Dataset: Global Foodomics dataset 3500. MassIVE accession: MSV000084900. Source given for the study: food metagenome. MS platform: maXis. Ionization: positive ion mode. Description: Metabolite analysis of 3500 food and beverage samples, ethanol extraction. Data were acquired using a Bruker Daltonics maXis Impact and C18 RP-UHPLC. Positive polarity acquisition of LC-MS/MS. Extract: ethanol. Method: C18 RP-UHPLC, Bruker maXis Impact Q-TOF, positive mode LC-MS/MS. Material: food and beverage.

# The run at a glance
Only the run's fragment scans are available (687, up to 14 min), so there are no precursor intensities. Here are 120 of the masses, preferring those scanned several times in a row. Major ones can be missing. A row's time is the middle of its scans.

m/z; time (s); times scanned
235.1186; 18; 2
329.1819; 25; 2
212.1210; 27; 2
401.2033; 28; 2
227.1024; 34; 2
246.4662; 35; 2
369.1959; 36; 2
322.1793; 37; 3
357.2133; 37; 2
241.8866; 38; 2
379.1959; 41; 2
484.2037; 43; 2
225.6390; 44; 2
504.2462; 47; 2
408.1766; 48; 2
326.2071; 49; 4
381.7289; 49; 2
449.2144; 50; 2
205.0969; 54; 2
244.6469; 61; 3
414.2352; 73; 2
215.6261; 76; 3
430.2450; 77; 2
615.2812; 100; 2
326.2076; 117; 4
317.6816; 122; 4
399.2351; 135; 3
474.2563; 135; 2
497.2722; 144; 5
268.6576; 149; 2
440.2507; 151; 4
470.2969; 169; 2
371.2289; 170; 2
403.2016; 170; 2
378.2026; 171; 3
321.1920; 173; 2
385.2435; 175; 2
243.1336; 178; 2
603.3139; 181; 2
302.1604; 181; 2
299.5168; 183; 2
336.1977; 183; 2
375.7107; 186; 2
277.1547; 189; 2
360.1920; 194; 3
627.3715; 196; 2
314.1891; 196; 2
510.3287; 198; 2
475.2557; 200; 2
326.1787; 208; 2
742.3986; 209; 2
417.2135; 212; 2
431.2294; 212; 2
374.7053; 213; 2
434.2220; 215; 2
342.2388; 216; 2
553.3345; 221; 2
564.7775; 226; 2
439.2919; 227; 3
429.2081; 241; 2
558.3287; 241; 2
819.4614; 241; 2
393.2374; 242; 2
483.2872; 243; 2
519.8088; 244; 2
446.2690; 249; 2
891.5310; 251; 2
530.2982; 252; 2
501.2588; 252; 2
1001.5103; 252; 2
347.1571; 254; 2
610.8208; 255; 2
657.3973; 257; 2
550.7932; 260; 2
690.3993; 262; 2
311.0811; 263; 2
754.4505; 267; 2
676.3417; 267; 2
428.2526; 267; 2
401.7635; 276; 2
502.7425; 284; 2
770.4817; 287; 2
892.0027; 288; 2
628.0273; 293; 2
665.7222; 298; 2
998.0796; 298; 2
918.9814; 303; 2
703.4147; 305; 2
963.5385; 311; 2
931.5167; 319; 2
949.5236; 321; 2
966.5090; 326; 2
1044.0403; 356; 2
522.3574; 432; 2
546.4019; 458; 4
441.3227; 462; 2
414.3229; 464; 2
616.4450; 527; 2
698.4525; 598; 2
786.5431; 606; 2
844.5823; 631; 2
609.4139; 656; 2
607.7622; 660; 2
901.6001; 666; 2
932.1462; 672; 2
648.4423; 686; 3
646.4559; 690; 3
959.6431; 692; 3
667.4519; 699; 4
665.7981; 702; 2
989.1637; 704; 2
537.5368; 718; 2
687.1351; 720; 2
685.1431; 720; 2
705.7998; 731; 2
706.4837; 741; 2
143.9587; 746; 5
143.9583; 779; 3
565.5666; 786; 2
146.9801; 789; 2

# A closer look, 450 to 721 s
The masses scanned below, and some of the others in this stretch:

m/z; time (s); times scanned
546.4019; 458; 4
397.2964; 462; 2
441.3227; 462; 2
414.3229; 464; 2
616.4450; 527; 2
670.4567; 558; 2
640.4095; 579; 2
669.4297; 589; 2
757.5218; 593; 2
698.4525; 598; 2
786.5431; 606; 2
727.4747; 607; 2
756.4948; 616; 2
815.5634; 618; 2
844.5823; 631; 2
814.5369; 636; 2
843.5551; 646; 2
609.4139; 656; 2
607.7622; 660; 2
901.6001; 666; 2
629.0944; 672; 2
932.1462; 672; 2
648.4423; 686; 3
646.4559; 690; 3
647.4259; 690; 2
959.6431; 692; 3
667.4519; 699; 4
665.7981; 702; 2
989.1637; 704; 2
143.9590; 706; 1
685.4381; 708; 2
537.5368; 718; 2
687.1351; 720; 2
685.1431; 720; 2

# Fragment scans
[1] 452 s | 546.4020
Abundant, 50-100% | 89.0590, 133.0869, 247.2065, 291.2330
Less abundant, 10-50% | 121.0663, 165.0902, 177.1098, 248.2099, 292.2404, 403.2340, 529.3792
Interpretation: Composition C29H56NO8+; not identified further.

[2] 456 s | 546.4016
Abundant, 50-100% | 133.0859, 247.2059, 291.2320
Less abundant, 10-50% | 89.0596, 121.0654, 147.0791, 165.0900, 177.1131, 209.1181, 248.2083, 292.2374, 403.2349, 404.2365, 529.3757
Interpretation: [M+NH4]+ of C29H52O8; a weak lead is CCCCCCCCCc1ccc(OCCOCCOCCOCCOCCOCCOCCO)cc1 or something close to it. Confidence 0.51.
Chance of each structure for C29H52O8 [M+NH4]+: CCCCCCCCCc1ccc(OCCOCCOCCOCCOCCOCCOCCO)cc1, p=0.21; CCCCCCC(C)(C)c1ccc(OCCOCCOCCOCCOCCOCCOCCO)cc1, p=0.17; something else, p=0.62
Fragment ions: 121.0654: C8H9O+; 165.0900: C10H13O2+; 247.2059: C17H27O+; 291.2320: C19H31O2+

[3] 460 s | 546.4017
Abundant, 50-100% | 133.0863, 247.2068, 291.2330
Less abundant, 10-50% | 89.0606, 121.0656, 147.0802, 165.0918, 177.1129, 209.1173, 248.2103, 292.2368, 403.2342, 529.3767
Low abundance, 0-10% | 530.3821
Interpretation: Best ion formula, uncertain: C29H56NO8+. This scan alone may not settle the call.

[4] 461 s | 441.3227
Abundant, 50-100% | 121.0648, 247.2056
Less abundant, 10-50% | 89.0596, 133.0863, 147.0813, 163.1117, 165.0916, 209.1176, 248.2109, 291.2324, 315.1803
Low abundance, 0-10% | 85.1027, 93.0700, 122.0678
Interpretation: [M+H]+ of C25H44O6; a weak lead is CCCCCCCCCc1ccc(OCCOCCOCCOCCOCCO)cc1 or something close to it. Confidence 0.52.
Chance of each structure for C25H44O6 [M+H]+: CCCCCCCCCc1ccc(OCCOCCOCCOCCOCCO)cc1, p=0.21; CCCCCCC(C)(C)c1ccc(OCCOCCOCCOCCOCCO)cc1, p=0.09; CCC(C)CCC(CC)c1ccc(OCCOCCOCCOCCOCCO)cc1, p=0.04; something else, p=0.66
Fragment ions: 93.0700: C7H9+; 121.0648: C8H9O+; 163.1117: C11H15O+; 165.0916: C10H13O2+; 209.1176: C12H17O3+; 247.2056: C17H27O+; 291.2324: C19H31O2+; 315.1803: C16H27O6+

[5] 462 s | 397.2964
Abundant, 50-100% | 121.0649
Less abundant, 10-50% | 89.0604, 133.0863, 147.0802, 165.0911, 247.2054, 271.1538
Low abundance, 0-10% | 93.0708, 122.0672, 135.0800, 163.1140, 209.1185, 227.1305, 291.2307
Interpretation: Ion C23H41O5+, likely [M+H]+ of C23H40O5; structure open. Confidence 0.97.
Chance of each structure for C23H40O5 [M+H]+: CCCCCCC(C)(C)c1ccc(OCCOCCOCCOCCO)cc1, p=0.25; nonoxynol 4, CCCCCCCCCc1ccc(OCCOCCOCCOCCO)cc1, p=0.19; something else, p=0.56
Fragment ions: 121.0649: C8H9O+; 135.0800: C9H11O+; 147.0802: C10H11O+; 165.0911: C10H13O2+; 247.2054: C17H27O+; 271.1538: C14H23O5+; 291.2307: C19H31O2+

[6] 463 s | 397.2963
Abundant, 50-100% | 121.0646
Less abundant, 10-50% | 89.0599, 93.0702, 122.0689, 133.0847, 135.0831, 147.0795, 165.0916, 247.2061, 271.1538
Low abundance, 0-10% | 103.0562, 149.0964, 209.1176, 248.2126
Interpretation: Ion C23H41O5+, likely [M+H]+ of C23H40O5; structure open. Confidence 0.96.
Chance of each structure for C23H40O5 [M+H]+: CCCCCCC(C)(C)c1ccc(OCCOCCOCCOCCO)cc1, p=0.25; nonoxynol 4, CCCCCCCCCc1ccc(OCCOCCOCCOCCO)cc1, p=0.19; something else, p=0.56
Fragment ions: 93.0702: C7H9+; 121.0646: C8H9O+; 147.0795: C10H11O+; 149.0964: C10H13O+; 165.0916: C10H13O2+; 209.1176: C12H17O3+; 247.2061: C17H27O+; 271.1538: C14H23O5+

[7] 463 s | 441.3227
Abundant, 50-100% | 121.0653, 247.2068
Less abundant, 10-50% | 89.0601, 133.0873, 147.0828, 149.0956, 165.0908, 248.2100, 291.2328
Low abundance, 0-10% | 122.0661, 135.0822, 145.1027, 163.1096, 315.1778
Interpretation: Small ions: 121.0653 C8H9O+, 89.0601 C4H9O2+. Often a marker: 89.0601 (polyethylene glycol unit); isomers are possible.

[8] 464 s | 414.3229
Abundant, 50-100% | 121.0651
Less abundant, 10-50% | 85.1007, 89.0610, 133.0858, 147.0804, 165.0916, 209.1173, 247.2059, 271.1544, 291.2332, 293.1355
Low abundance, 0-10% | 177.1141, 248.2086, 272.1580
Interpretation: Elutes with scan 5, and the two masses fit one molecule, C23H40O5, as [M+H]+ there and [M+NH4]+ here. The ion is then C23H44NO5+.
Fragment ions: 85.1007: C6H13+; 121.0651: C8H9O+; 147.0804: C10H11O+; 165.0916: C10H13O2+; 209.1173: C12H17O3+; 271.1544: C14H23O5+

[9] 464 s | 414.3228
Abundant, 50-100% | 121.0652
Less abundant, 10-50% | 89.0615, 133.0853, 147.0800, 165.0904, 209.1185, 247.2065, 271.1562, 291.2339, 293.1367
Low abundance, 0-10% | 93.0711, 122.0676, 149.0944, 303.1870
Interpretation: Comes out with scan 5, and together they fit one molecule, C23H40O5, as [M+H]+ there and [M+NH4]+ here. Going by this scan only: Candidate ion formulas, none certain: C23H44NO5+, score 0.08. Small ions: 121.0652 C8H9O+.

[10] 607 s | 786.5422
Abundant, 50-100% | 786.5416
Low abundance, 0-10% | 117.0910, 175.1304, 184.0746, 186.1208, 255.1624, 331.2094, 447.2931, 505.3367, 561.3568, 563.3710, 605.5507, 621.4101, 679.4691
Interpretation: Best ion formula, uncertain: C46H77NO7P+. This scan alone may not settle the call.

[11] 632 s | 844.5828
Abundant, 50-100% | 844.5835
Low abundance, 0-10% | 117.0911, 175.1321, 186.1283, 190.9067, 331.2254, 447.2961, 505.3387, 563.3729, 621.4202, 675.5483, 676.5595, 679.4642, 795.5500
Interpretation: Best ion formula, uncertain: C47H84NNaO8P+.
Fragment ions: 117.0911: C6H13O2+; 175.1321: C9H19O3+; 186.1283: C13H16N+; 675.5483: C42H76O4P+; 679.4642: C37H69NaO7P+; 844.5835: precursor

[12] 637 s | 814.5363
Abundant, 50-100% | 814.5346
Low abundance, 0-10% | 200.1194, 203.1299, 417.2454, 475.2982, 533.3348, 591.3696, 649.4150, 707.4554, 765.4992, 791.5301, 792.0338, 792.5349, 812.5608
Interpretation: Composition C47H77NO8P+; not identified further. This scan alone may not settle the call.

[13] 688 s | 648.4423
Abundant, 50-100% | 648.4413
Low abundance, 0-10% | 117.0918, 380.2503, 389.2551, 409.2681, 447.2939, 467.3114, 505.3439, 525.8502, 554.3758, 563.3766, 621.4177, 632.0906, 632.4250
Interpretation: Best ion formula, uncertain: C39H63NNaO3S+. This scan alone may not settle the call.

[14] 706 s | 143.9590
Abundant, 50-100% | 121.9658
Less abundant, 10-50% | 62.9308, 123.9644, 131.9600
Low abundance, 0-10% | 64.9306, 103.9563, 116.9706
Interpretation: Likely inorganic or metal-containing ion. Confidence 0.80.

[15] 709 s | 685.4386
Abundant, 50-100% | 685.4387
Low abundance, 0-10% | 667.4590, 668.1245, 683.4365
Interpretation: Best ion formula, uncertain: C42H63NaO4P+. This ion alone may not settle the call.

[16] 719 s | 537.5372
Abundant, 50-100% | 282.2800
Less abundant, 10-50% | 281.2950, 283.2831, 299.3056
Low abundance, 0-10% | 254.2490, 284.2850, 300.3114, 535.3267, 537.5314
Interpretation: [M+H]+ of C34H68N2O2; a weak lead is N-[2-(hexadecanoylamino)ethyl]hexadecanamide, CCCCCCCCCCCCCCCC(=O)NCCNC(=O)CCCCCCCCCCCCCCC or something close to it. Confidence 0.68.
Fragment ions: 281.2950: C18H37N2+; 282.2800: C18H36NO+; 299.3056: C18H39N2O+; 537.5314: precursor

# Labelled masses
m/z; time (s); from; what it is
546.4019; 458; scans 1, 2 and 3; tentatively CCCCCCCCCc1ccc(OCCOCCOCCOCCOCCOCCOCCO)cc1 or an isomer, C29H52O8 [M+NH4]+, usually a lab contaminant
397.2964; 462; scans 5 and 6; probably C23H40O5 [M+H]+
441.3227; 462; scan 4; tentatively CCCCCCCCCc1ccc(OCCOCCOCCOCCOCCO)cc1 or an isomer, C25H44O6 [M+H]+, usually a lab contaminant
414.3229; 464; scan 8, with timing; probably [M+NH4]+ of the molecule that gives 397.2964 (C23H40O5)
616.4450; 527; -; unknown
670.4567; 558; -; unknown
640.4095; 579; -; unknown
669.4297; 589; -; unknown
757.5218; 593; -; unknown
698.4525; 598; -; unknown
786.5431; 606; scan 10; tentatively C46H77NO7P+
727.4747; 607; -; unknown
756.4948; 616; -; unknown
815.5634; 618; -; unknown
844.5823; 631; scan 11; tentatively C47H84NNaO8P+
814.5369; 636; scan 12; probably C47H77NO8P+
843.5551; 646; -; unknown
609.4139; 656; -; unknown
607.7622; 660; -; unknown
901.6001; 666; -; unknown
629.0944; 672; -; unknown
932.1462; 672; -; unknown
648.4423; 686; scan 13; tentatively C39H63NNaO3S+
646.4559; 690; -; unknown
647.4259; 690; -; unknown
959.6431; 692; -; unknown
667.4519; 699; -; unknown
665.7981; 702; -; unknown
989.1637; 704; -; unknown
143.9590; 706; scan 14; probably an inorganic or metal-containing ion
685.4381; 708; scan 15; tentatively C42H63NaO4P+
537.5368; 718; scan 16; tentatively N-[2-(hexadecanoylamino)ethyl]hexadecanamide or an isomer, C34H68N2O2 [M+H]+, usually a lab contaminant
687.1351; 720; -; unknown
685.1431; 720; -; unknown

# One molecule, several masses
- At 462 s, 2 masses probably come from one molecule, C23H40O5: 397.2964 [M+H]+ and 414.3229 [M+NH4]+.